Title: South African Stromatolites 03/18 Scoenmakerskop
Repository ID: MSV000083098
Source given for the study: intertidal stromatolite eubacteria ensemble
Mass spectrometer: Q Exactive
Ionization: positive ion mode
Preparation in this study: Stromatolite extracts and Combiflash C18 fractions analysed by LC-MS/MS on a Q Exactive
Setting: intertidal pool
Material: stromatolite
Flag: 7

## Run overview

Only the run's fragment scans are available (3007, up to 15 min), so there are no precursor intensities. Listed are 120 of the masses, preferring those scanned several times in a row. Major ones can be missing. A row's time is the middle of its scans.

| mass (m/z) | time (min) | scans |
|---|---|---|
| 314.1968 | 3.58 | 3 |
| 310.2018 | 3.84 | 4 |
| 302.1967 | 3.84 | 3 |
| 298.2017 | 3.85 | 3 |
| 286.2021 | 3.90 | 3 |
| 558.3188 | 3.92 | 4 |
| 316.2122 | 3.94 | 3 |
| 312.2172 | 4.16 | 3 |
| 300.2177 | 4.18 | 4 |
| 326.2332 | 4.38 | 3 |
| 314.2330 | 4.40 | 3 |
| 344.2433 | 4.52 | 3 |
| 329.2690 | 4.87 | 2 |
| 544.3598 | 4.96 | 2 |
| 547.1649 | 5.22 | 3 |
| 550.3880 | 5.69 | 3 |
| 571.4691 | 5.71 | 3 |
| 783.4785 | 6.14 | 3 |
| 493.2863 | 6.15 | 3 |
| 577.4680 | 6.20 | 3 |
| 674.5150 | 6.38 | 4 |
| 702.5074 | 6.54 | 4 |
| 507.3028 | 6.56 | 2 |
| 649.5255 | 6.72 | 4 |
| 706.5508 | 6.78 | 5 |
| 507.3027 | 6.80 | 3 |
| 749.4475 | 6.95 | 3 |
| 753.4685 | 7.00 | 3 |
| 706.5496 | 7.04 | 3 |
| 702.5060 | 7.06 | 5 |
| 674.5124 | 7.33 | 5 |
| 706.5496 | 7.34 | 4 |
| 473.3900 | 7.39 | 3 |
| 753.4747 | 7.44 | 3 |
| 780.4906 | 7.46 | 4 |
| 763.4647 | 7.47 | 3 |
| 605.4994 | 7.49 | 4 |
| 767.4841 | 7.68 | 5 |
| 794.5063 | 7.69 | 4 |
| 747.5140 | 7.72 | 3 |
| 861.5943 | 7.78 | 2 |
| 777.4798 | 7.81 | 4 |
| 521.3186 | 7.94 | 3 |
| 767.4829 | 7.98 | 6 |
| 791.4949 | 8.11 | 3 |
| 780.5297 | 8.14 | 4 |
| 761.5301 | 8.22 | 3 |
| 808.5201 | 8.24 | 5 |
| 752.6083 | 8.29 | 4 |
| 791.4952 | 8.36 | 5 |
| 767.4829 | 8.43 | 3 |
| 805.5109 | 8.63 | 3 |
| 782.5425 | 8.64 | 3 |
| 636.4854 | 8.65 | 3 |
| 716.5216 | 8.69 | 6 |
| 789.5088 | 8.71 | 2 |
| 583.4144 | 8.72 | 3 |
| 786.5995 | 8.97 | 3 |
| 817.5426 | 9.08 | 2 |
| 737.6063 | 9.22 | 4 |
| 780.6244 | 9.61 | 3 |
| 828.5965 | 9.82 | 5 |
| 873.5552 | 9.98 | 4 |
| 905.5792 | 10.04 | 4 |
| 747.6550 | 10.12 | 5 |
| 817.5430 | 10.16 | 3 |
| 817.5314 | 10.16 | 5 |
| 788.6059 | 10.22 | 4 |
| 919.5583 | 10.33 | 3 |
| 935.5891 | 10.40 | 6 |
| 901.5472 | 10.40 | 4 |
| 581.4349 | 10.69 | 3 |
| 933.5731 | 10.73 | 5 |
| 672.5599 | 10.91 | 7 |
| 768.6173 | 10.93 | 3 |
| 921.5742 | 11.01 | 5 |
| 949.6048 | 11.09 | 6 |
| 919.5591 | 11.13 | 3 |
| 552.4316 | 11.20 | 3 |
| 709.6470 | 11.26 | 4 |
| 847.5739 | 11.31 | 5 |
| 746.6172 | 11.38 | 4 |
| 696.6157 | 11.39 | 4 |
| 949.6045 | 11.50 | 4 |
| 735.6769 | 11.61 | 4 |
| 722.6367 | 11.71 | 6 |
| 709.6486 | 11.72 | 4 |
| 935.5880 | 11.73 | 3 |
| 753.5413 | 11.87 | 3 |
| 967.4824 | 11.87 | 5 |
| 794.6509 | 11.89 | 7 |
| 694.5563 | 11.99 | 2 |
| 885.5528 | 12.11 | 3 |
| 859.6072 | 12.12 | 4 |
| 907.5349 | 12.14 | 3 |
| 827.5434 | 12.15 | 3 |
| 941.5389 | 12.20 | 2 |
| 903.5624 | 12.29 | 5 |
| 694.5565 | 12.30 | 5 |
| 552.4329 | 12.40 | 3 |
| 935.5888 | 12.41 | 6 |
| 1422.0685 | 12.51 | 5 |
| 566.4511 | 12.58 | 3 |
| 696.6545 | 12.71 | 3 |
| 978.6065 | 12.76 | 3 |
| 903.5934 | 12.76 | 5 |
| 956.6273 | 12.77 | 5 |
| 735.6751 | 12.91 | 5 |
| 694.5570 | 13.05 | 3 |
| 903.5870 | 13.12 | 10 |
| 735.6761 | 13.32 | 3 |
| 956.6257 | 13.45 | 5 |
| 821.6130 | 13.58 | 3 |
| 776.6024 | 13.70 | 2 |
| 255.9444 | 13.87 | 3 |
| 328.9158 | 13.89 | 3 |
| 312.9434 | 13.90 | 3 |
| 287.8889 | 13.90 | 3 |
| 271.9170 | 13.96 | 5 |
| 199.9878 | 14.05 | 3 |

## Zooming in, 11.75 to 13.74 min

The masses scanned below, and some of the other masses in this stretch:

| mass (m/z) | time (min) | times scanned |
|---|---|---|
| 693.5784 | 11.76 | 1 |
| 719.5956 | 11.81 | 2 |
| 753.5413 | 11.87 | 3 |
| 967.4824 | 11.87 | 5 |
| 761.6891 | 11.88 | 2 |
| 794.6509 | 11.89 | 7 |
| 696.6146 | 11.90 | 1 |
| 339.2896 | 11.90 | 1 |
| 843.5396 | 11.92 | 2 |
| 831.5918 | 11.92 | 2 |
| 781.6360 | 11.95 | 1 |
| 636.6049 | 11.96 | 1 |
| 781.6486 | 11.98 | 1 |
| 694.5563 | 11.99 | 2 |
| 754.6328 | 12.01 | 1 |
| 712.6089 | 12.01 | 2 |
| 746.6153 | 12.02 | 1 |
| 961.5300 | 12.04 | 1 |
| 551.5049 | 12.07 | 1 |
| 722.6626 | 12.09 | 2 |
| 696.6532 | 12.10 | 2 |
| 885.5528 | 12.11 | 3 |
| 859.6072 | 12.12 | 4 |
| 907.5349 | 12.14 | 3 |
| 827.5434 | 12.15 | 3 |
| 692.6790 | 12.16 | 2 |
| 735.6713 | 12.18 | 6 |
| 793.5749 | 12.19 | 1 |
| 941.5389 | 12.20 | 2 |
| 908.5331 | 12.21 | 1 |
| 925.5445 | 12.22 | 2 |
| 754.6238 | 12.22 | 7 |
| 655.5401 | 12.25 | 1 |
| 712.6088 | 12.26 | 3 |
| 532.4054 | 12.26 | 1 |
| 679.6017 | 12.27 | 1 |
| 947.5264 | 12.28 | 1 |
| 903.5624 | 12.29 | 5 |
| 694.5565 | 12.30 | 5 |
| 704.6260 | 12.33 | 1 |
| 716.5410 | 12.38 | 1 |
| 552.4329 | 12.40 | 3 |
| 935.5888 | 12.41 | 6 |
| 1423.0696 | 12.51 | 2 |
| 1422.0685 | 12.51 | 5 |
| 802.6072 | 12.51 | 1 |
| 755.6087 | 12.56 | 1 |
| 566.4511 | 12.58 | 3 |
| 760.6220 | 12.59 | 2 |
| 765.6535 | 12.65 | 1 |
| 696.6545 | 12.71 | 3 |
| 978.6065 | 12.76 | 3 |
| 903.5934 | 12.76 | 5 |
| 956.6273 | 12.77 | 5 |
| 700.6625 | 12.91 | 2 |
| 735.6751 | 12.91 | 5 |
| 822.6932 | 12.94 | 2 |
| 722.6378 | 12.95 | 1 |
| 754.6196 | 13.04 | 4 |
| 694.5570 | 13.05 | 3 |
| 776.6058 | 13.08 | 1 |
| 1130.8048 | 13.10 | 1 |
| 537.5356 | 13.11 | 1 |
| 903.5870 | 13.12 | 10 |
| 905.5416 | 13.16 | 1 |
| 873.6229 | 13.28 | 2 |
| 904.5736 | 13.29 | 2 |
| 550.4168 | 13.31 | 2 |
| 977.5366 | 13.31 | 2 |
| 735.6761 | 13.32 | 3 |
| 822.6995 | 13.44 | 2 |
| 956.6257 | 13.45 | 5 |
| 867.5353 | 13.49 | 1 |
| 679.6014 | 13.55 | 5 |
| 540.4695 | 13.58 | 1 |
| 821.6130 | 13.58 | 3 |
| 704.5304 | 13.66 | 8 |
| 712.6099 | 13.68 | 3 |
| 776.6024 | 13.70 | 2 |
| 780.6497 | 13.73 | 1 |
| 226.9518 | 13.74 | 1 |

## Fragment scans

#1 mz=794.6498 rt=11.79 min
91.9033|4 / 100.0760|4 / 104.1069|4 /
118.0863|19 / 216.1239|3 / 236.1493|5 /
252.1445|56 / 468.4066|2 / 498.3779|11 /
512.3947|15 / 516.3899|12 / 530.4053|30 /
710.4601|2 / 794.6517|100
Best ion formula, uncertain: C47H88NO8+.
Peaks: m/z 100.0760 C5H10NO+; m/z 104.1069 C5H14NO+; m/z 118.0863 C5H12NO2+; m/z 216.1239 C10H18NO4+; m/z 236.1493 C10H22NO5+; m/z 252.1445 C10H22NO6+; m/z 498.3779 C28H52NO6+; m/z 512.3947 C29H54NO6+; m/z 516.3899 C28H54NO7+; m/z 530.4053 C29H56NO7+; m/z 794.6517 C47H88NO8+ (precursor)

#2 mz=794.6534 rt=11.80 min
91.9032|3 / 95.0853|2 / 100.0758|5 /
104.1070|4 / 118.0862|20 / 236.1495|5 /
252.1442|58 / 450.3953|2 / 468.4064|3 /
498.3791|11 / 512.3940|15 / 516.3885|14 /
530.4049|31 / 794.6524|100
Best ion formula, uncertain: C47H88NO8+.
Peaks: m/z 100.0758 C5H10NO+; m/z 104.1070 C5H14NO+; m/z 118.0862 C5H12NO2+; m/z 236.1495 C10H22NO5+; m/z 252.1442 C10H22NO6+; m/z 450.3953 C28H52NO3+; m/z 468.4064 C28H54NO4+; m/z 498.3791 C28H52NO6+; m/z 512.3940 C29H54NO6+; m/z 516.3885 C28H54NO7+; m/z 530.4049 C29H56NO7+; m/z 794.6524 C47H88NO8+ (precursor)

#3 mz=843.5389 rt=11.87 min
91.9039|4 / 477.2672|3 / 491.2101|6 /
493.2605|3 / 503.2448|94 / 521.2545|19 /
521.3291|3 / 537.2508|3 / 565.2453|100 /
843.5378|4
Likely formula C53H70N4O5 ([M+H]+, ion C53H71N4O5+). Class: Tetrapyrroles and derivatives.
Structure candidates for C53H70N4O5 [M+H]+, most likely first: 0.39 Aristophyll-C, C=Cc1c(C)c2cc3nc(c4c5[nH]c(cc6nc(cc1[nH]2)C(C)=C6CC)c(C)c5C(=O)OC4=O)C(CCC(=O)OCC=C(C)CCCC(C)CCCC(C)CCCC(C)C)C3C; 0.05 C=CC1=C(C)c2cc3[nH]c(c4c5[nH]c(cc6nc(cc1n2)C(C)=C6CC)c(C)c5C(=O)OC4=O)C(CCC(=O)OCC(C)=CCCC(C)CCCC(C)CCCC(C)CC)C3C; 0.56 not listed
Peaks: m/z 503.2448 C32H31N4O2+; m/z 521.2545 C32H33N4O3+; m/z 565.2453 C33H33N4O5+; m/z 843.5378 C53H71N4O5+ (precursor)

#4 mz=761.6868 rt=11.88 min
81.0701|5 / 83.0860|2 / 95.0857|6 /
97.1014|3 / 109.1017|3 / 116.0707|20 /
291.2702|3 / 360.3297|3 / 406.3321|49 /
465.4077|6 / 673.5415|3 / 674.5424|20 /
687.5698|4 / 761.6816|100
Low-mass fragments fit 116.0707 C5H10NO2+, 109.1017 C8H13+, 97.1014 C7H13+, 95.0857 C7H11+, 81.0701 C6H9+. No confident formula. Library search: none.

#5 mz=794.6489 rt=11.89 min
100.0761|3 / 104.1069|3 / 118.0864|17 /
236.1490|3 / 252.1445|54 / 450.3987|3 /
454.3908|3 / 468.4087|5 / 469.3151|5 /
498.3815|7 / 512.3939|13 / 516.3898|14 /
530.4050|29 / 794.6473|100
Best ion formula, uncertain: C47H88NO8+.
Peaks: m/z 100.0761 C5H10NO+; m/z 104.1069 C5H14NO+; m/z 118.0864 C5H12NO2+; m/z 236.1490 C10H22NO5+; m/z 252.1445 C10H22NO6+; m/z 454.3908 C27H52NO4+; m/z 469.3151 C26H45O7+; m/z 498.3815 C28H52NO6+; m/z 512.3939 C29H54NO6+; m/z 516.3898 C28H54NO7+; m/z 530.4050 C29H56NO7+; m/z 794.6473 C47H88NO8+ (precursor)

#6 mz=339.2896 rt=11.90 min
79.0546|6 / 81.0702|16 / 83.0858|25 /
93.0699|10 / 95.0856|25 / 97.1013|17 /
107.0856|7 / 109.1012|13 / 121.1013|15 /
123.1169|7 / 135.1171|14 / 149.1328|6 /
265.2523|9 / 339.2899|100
Ion formula C21H39O3+; adduct and structure open. Class: Glycerolipids.
Peaks: m/z 79.0546 C6H7+; m/z 81.0702 C6H9+; m/z 83.0858 C6H11+; m/z 93.0699 C7H9+; m/z 95.0856 C7H11+; m/z 97.1013 C7H13+; m/z 107.0856 C8H11+; m/z 109.1012 C8H13+; m/z 121.1013 C9H13+; m/z 123.1169 C9H15+; m/z 135.1171 C10H15+; m/z 149.1328 C11H17+; m/z 265.2523 C18H33O+ (C3H6O2 lost); m/z 339.2899 C21H39O3+ (precursor)

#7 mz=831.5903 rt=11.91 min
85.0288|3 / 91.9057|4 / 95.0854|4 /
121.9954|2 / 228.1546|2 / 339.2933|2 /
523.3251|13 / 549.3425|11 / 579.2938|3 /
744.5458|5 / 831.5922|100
Low-mass fragments fit 95.0854 C7H11+, 85.0288 C4H5O2+. No confident formula. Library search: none.

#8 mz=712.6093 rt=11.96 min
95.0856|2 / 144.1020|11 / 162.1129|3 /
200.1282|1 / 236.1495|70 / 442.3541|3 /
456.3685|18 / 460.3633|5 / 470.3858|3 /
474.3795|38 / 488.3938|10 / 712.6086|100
[M+H]+ of DGTS 32:0, C42H81NO7 (rule-based lipid annotation). Sum composition; the individual chains are not resolved.
Peaks: m/z 144.1020 C7H14NO2+; m/z 236.1495 C10H22NO5+; m/z 442.3541 C25H48NO5+; m/z 456.3685 C26H50NO5+; m/z 460.3633 C25H50NO6+; m/z 470.3858 C27H52NO5+; m/z 474.3795 C26H52NO6+; m/z 488.3938 C27H54NO6+; m/z 712.6086 C42H82NO7+ (precursor)

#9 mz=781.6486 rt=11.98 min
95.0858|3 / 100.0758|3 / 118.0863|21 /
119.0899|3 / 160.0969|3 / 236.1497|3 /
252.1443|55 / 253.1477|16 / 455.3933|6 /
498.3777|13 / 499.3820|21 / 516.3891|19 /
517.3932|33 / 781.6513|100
Low-mass fragments fit 118.0863 C5H12NO2+, 100.0758 C5H10NO+. No confident formula. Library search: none.

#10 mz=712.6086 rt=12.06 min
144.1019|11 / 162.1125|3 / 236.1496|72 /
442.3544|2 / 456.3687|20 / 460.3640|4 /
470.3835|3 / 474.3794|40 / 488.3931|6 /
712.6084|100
Level 3: DGTS 32:0 | C42H81NO7 | [M+H]+. Sum composition; the individual chains are not resolved.
Peaks: m/z 144.1019 C7H14NO2+; m/z 236.1496 C10H22NO5+; m/z 456.3687 C26H50NO5+; m/z 460.3640 C25H50NO6+; m/z 470.3835 C27H52NO5+; m/z 474.3794 C26H52NO6+; m/z 488.3931 C27H54NO6+; m/z 712.6084 C42H82NO7+ (precursor)

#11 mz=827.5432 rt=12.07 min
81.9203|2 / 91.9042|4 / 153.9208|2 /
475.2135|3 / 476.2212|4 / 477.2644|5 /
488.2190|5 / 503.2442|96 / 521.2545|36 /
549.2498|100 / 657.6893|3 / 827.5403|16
Best ion formula, uncertain: C53H71N4O4+.
Structure candidates for C53H70N4O4 [M+H]+, most likely first: 0.08 C=Cc1c(C)c2cc3nc(c4c5[nH]c(cc6nc(cc1[nH]2)C(C)=C6CC)c(C)c5C(=O)C4=O)C(CCC(=O)OCC=C(C)CCCC(C)CCCC(C)CCCC(C)C)C3C (in silico); 0.07 C=Cc1c(C)c2cc3nc(c4c5[nH]c(cc6nc(cc1[nH]2)C(C=O)=C6CC)c(C)c5C(=O)C4)C(CCC(=O)OCC=C(C)CCCC(C)CCCC(C)CCCC(C)C)C3C (in silico); 0.85 not listed
Peaks: m/z 477.2644 C31H33N4O+; m/z 503.2442 C32H31N4O2+; m/z 521.2545 C32H33N4O3+; m/z 549.2498 C33H33N4O4+; m/z 827.5403 C53H71N4O4+ (precursor)

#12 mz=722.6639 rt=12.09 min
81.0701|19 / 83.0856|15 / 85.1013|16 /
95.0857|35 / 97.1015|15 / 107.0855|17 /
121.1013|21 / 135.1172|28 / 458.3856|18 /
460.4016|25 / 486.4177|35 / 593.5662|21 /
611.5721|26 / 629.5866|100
Low-mass fragments fit 135.1172 C10H15+, 121.1013 C9H13+, 107.0855 C8H11+, 97.1015 C7H13+, 95.0857 C7H11+, 85.1013 C6H13+, 83.0856 C6H11+, 81.0701 C6H9+. Candidate ion formulas, none certain: C45H88NO5+ 0.29. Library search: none.

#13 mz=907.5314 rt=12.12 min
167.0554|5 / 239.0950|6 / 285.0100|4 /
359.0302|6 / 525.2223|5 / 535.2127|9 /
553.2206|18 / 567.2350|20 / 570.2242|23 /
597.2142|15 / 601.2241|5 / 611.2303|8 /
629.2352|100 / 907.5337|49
Best ion formula, uncertain: C55H72N4NaO6+. Class: Tetrapyrroles and derivatives.
Structure candidates for C55H72N4O6 [M+Na]+, most likely first: 0.18 C=CC1=C(C)C2=NC1=CC1=NC(=C(CC)C1=CO)C=c1[nH]c3c(c1C)C(=O)C(C(=O)OC)C=3C1=NC(=C2)C(C)C1CCC(=O)OCC=C(C)CCCC(C)CCCC(C)CCCC(C)C; 0.11 C=CC1=C(C)C2=NC1=CC1=NC(=CC3=NC4=C(C5=NC(=C2)C(C)C5CCC(=O)OCC=C(C)CCCC(C)CCCC(C)CCCC(C)C)C(O)(C(=O)OC)C(=O)C4=C3C)C(CC)=C1C; 0.03 C=Cc1c(C=O)c2cc3nc(c4c5[nH]c(cc6nc(cc1[nH]2)C(C)=C6CC)c(C)c5C(=O)C4C(=O)OC)C(CCC(=O)OCC=C(C)CCCC(C)CCCC(C)CCCC(C)C)C3C; 0.68 not listed
Peaks: m/z 167.0554 C5H11O6+; m/z 553.2206 C33H30N4NaO3+; m/z 597.2142 C36H32NNaO6+•; m/z 629.2352 C35H34N4NaO6+; m/z 907.5337 C55H72N4NaO6+ (precursor)

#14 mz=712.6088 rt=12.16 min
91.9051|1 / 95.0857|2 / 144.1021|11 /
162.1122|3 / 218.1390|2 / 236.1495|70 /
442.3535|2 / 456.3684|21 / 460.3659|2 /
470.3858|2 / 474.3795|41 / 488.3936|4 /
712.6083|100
DGTS 32:0, C42H81NO7, [M+H]+; DGTS or DGTA betaine lipid by its class-specific fragments. Only the total of carbons and double bonds is known.
Peaks: m/z 144.1021 C7H14NO2+; m/z 162.1122 C7H16NO3+; m/z 236.1495 C10H22NO5+; m/z 456.3684 C26H50NO5+; m/z 474.3795 C26H52NO6+; m/z 488.3936 C27H54NO6+; m/z 712.6083 C42H82NO7+ (precursor)

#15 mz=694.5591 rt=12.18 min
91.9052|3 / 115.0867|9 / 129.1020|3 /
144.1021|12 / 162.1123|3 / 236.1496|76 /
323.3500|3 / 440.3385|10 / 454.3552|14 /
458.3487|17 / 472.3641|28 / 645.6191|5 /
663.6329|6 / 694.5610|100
Lipid: DGTS 31:2 (C41H75NO7, [M+H]+).
Peaks: m/z 144.1021 C7H14NO2+; m/z 236.1496 C10H22NO5+; m/z 440.3385 C25H46NO5+; m/z 458.3487 C25H48NO6+; m/z 472.3641 C26H50NO6+; m/z 694.5610 C41H76NO7+ (precursor)

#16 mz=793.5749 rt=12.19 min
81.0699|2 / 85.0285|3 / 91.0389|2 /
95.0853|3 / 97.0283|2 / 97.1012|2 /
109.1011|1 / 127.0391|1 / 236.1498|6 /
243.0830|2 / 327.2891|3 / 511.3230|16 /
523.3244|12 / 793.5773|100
Low-mass fragments fit 127.0391 C6H7O3+, 109.1011 C8H13+, 97.1012 C7H13+, 97.0283 C5H5O2+, 95.0853 C7H11+, 91.0389 C3H7O3+, 85.0285 C4H5O2+, 81.0699 C6H9+. No confident formula. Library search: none.

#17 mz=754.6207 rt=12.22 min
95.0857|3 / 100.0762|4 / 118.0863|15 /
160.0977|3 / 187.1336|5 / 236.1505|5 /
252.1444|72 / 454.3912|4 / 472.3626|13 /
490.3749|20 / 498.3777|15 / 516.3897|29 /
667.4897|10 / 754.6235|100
Candidate ion formulas, none certain: C44H84NO8+ 0.81. If right, neutral C44H83NO8, [M+H]+. Assuming C44H84NO8+: assigned product ions: 516.3897 C28H54NO7+, 498.3777 C28H52NO6+, 490.3749 C26H52NO7+, 472.3626 C26H50NO6+, 454.3912 C27H52NO4+, 252.1444 C10H22NO6+, 187.1336 C10H19O3+, 160.0977 C7H14NO3+, 118.0863 C5H12NO2+, 100.0762 C5H10NO+, 95.0857 C7H11+. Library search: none.

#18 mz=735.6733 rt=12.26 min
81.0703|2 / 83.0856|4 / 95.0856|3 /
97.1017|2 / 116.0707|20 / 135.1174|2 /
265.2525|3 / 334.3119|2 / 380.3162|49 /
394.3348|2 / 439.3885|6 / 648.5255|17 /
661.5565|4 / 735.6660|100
Low-mass fragments fit 116.0707 C5H10NO2+, 95.0856 C7H11+, 83.0856 C6H11+. No confident formula. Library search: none.

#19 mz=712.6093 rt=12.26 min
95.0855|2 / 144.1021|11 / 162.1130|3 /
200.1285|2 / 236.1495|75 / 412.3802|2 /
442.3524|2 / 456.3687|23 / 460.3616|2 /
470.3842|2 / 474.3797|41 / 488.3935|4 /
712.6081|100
[M+H]+ of DGTS 32:0, C42H81NO7 (rule-based lipid annotation). Sum composition; the individual chains are not resolved.
Peaks: m/z 144.1021 C7H14NO2+; m/z 162.1130 C7H16NO3+; m/z 236.1495 C10H22NO5+; m/z 456.3687 C26H50NO5+; m/z 474.3797 C26H52NO6+; m/z 488.3935 C27H54NO6+; m/z 712.6081 C42H82NO7+ (precursor)

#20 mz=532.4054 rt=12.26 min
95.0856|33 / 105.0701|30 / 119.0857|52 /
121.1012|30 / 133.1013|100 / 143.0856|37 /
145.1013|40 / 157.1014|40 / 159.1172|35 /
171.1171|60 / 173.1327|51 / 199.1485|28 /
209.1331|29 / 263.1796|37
Low-mass fragments fit 173.1327 C13H17+, 171.1171 C13H15+, 159.1172 C12H15+, 157.1014 C12H13+, 145.1013 C11H13+, 143.0856 C11H11+, 133.1013 C10H13+, 121.1012 C9H13+, 119.0857 C9H11+, 105.0701 C8H9+, 95.0856 C7H11+. No confident formula. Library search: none.

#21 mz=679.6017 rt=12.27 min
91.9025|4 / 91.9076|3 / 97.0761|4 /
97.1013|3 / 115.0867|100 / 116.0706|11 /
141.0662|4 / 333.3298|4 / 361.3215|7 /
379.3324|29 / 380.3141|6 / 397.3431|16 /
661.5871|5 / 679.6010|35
Likely formula C41H78N2O5 ([M+H]+, ion C41H79N2O5+). Class: Carboxylic acids and derivatives.
Structure candidates for C41H78N2O5 [M+H]+, most likely first: 0.10 CCCCCCCCC=CCCCCCCCC(=O)OC(CCCCCCCCCCCCCCC)CC(=O)NC(CCCN)C(=O)O (in silico); 0.10 CCCCCCCCC=CCCCCCCCC(=O)OC(CCCCCCCCC)CCCCCCCC(=O)NC(CCCN)C(=O)O; 0.80 not listed
Peaks: m/z 97.0761 C5H9N2+; m/z 115.0867 C5H11N2O+; m/z 116.0706 C5H10NO2+; m/z 141.0662 C6H9N2O2+; m/z 361.3215 C23H41N2O+; m/z 379.3324 C23H43N2O2+; m/z 397.3431 C23H45N2O3+; m/z 661.5871 C41H77N2O4+ (H2O lost); m/z 679.6010 C41H79N2O5+ (precursor)

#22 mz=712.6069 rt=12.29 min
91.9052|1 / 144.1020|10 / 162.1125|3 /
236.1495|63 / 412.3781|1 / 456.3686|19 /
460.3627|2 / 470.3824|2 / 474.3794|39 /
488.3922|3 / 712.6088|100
Fragments are those of a DGTS or DGTA betaine lipid. Mass fits DGTS 32:0, C42H81NO7, as [M+H]+. Only the total of carbons and double bonds is known.
Peaks: m/z 144.1020 C7H14NO2+; m/z 162.1125 C7H16NO3+; m/z 236.1495 C10H22NO5+; m/z 456.3686 C26H50NO5+; m/z 474.3794 C26H52NO6+; m/z 712.6088 C42H82NO7+ (precursor)

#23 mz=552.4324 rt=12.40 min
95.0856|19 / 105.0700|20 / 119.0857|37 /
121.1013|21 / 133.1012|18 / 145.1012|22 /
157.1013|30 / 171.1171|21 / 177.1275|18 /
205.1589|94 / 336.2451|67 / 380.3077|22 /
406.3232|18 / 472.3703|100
Low-mass fragments fit 171.1171 C13H15+, 157.1013 C12H13+, 145.1012 C11H13+, 133.1012 C10H13+, 121.1013 C9H13+, 119.0857 C9H11+, 105.0700 C8H9+, 95.0856 C7H11+. No confident formula. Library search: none.

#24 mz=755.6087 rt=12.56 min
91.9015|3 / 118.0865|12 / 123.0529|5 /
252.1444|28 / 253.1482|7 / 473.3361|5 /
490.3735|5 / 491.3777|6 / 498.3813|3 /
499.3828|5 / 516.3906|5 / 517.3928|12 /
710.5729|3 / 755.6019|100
Low-mass fragments fit 118.0865 C5H12NO2+. No confident formula. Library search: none.

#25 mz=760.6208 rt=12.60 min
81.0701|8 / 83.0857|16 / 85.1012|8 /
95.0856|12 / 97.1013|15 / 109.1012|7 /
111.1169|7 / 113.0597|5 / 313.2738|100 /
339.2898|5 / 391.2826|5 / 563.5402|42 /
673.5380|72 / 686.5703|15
Low-mass fragments fit 113.0597 C6H9O2+, 111.1169 C8H15+, 109.1012 C8H13+, 97.1013 C7H13+, 95.0856 C7H11+, 85.1012 C6H13+, 83.0857 C6H11+, 81.0701 C6H9+. No confident formula. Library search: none.

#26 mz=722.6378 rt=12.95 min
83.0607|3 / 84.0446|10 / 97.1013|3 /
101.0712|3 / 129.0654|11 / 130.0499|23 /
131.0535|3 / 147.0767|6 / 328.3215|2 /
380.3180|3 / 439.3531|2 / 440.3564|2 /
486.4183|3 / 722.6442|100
Low-mass fragments fit 147.0767 C5H11N2O3+, 130.0499 C5H8NO3+, 129.0654 C5H9N2O2+, 101.0712 C4H9N2O+, 97.1013 C7H13+, 84.0446 C4H6NO+, 83.0607 C4H7N2+. Often a marker: 84.0446 (glutamate or glutamine fragment); isomers are possible. No confident formula. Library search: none.

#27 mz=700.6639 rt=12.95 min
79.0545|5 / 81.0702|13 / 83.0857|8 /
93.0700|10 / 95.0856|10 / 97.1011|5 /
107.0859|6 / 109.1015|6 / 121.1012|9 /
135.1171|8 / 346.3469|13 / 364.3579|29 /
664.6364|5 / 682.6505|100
Tentatively the lipid Cer 46:4;O2 (C46H85NO3, [M+H]+).
Peaks: m/z 79.0545 C6H7+; m/z 81.0702 C6H9+; m/z 83.0857 C6H11+; m/z 93.0700 C7H9+; m/z 95.0856 C7H11+; m/z 97.1011 C7H13+; m/z 107.0859 C8H11+; m/z 109.1015 C8H13+; m/z 121.1012 C9H13+; m/z 135.1171 C10H15+; m/z 346.3469 C24H44N+; m/z 364.3579 C24H46NO+; m/z 682.6505 C46H84NO2+ (H2O lost)

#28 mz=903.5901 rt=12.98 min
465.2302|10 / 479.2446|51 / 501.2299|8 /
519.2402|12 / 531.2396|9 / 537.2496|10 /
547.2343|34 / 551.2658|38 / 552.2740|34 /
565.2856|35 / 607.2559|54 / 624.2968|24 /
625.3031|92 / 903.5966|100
Best ion formula, uncertain: C56H77N4O6+. The selected precursor is its M+2 isotope peak.

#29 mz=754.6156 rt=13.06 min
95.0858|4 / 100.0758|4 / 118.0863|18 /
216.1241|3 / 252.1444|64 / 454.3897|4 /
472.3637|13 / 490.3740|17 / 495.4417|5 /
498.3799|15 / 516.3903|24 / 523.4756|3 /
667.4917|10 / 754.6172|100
Low-mass fragments fit 118.0863 C5H12NO2+, 100.0758 C5H10NO+, 95.0858 C7H11+. No confident formula. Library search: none.

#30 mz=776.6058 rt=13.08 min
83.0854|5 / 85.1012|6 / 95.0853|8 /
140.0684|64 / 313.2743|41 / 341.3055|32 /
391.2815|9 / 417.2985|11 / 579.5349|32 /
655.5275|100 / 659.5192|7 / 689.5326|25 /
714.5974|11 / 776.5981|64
Low-mass fragments fit 95.0853 C7H11+, 85.1012 C6H13+, 83.0854 C6H11+. No confident formula. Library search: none.

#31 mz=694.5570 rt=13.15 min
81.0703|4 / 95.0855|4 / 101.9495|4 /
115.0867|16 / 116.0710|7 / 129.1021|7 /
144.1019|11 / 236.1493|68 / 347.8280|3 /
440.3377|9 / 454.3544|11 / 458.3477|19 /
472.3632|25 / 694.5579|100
Low-mass fragments fit 144.1019 C7H14NO2+, 129.1021 C6H13N2O+, 116.0710 C5H10NO2+, 115.0867 C5H11N2O+, 95.0855 C7H11+, 81.0703 C6H9+. No confident formula. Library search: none.

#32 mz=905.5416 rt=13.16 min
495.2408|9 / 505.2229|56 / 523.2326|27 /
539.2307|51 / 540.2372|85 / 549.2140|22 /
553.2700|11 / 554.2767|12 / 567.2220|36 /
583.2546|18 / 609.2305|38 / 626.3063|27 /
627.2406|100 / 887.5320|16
Likely formula C54H72N4O8 ([M+H]+, ion C54H73N4O8+). Class: Tetrapyrroles and derivatives.
Peaks: m/z 495.2408 C30H31N4O3+; m/z 549.2140 C32H29N4O5+; m/z 553.2700 C34H37N2O5+; m/z 554.2767 C31H40NO8+; m/z 583.2546 C33H35N4O6+; m/z 887.5320 C54H71N4O7+ (H2O lost)

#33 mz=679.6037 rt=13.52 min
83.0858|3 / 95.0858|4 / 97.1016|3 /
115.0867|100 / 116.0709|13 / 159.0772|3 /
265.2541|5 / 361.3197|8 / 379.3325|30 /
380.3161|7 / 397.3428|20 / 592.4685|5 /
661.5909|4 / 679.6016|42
Low-mass fragments fit 116.0709 C5H10NO2+, 115.0867 C5H11N2O+. No confident formula. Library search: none.

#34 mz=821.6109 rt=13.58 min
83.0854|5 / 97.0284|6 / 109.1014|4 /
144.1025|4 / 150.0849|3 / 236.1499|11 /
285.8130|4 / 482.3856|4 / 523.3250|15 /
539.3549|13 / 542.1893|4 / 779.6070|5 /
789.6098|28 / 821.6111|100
Low-mass fragments fit 144.1025 C7H14NO2+, 109.1014 C8H13+, 97.0284 C5H5O2+, 83.0854 C6H11+. No confident formula. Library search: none.

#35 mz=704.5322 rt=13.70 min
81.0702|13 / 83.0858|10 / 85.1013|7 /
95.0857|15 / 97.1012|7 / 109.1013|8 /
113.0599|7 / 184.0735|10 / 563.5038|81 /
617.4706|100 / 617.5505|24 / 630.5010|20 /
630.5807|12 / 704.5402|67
Low-mass fragments fit 113.0599 C6H9O2+, 109.1013 C8H13+, 97.1012 C7H13+, 95.0857 C7H11+, 85.1013 C6H13+, 83.0858 C6H11+, 81.0702 C6H9+. No confident formula. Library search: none.

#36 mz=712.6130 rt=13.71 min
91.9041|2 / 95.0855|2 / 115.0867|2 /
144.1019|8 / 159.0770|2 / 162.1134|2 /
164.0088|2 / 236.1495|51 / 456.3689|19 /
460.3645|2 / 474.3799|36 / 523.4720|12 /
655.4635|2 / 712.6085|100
Best ion formula, uncertain: C42H82NO7+.
Peaks: m/z 95.0855 C7H11+; m/z 144.1019 C7H14NO2+; m/z 162.1134 C7H16NO3+; m/z 236.1495 C10H22NO5+; m/z 456.3689 C26H50NO5+; m/z 460.3645 C25H50NO6+; m/z 474.3799 C26H52NO6+; m/z 523.4720 C33H63O4+; m/z 712.6085 C42H82NO7+ (precursor)

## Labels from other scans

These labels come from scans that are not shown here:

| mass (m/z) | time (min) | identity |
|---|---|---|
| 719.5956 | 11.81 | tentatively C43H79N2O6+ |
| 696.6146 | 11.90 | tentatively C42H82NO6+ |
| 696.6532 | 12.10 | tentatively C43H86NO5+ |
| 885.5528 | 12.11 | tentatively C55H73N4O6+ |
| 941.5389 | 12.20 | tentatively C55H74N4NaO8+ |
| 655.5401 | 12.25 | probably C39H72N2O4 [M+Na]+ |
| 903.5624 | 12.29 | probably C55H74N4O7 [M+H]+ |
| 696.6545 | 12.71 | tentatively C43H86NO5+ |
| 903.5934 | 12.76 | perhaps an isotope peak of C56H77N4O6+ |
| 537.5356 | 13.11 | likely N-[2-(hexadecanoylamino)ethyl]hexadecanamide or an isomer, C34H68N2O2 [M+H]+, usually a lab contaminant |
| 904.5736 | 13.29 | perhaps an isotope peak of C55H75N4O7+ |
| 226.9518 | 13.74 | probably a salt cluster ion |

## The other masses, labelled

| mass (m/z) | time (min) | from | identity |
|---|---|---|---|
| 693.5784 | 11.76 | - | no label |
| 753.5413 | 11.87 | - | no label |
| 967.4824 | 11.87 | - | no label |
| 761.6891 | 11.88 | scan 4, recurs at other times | no label (perhaps background, or a peak's tail) |
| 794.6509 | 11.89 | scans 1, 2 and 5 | tentatively C47H88NO8+ |
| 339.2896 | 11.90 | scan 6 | C21H39O3+ |
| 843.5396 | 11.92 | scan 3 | probably C53H70N4O5 [M+H]+ |
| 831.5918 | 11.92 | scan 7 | no label |
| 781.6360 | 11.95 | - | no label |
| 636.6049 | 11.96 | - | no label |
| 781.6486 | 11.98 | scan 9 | no label |
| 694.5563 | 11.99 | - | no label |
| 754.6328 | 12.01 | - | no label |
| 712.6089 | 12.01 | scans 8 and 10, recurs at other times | DGTS 32:0, C42H81NO7 [M+H]+ (perhaps background, or a peak's tail) |
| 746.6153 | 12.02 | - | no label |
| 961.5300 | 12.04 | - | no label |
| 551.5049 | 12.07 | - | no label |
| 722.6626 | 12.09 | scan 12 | no label |
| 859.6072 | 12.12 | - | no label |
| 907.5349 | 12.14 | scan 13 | tentatively C55H72N4NaO6+ |
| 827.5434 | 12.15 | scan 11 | tentatively C53H71N4O4+ |
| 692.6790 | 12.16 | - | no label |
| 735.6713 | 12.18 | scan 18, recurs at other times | no label (perhaps background, or a peak's tail) |
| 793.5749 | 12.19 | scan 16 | no label |
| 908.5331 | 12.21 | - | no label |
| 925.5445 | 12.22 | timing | probably [M+Na]+ of the molecule that gives 903.5624 (C55H74N4O7) |
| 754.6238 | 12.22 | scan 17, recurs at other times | no label (perhaps background, or a peak's tail) |
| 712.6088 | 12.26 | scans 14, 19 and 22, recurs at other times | DGTS 32:0, C42H81NO7 [M+H]+ (perhaps background, or a peak's tail) |
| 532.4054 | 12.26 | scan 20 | no label |
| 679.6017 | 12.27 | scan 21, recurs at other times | probably C41H78N2O5 [M+H]+ (perhaps background, or a peak's tail) |
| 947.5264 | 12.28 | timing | probably [M+2Na-H]+ of the molecule that gives 903.5624 (C55H74N4O7) |
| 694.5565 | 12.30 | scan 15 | DGTS 31:2, C41H75NO7 [M+H]+ |
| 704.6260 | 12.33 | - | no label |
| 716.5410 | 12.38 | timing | probably [M+Na]+ of the molecule that gives 694.5565 (DGTS 31:2) |
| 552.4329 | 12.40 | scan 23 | no label |
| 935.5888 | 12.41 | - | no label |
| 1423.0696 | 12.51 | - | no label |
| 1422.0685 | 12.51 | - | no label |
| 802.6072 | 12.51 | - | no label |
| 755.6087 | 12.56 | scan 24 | no label |
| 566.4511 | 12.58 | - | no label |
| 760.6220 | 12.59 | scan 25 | no label |
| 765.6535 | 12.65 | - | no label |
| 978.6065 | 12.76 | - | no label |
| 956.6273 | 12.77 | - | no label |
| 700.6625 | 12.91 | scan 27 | tentatively Cer 46:4;O2, C46H85NO3 [M+H]+ |
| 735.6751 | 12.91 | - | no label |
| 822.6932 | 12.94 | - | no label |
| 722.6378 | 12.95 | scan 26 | no label |
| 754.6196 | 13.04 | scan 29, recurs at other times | no label (perhaps background, or a peak's tail) |
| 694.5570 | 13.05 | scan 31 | no label |
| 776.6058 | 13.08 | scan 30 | no label |
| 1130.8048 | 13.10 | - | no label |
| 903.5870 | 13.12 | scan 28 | perhaps an isotope peak of C56H77N4O6+ |
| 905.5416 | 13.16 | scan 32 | probably C54H72N4O8 [M+H]+ |
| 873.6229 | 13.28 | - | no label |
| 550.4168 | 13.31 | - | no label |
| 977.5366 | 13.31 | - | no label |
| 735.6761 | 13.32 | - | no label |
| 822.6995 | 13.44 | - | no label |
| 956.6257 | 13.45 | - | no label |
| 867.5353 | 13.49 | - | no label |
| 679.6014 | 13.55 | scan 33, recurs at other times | no label (perhaps background, or a peak's tail) |
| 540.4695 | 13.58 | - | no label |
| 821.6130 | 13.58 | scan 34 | no label |
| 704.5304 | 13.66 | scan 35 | no label |
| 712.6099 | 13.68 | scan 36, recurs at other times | tentatively C42H82NO7+ (perhaps background, or a peak's tail) |
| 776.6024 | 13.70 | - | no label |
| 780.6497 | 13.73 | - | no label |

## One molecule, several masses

- At 12.29 min, 3 masses probably come from one molecule, C55H74N4O7: 903.5624 [M+H]+, 925.5445 [M+Na]+ and 947.5264 [M+2Na-H]+.
- At 12.30 min, 2 masses probably come from one molecule, DGTS 31:2 (C41H75NO7): 694.5565 [M+H]+ and 716.5410 [M+Na]+.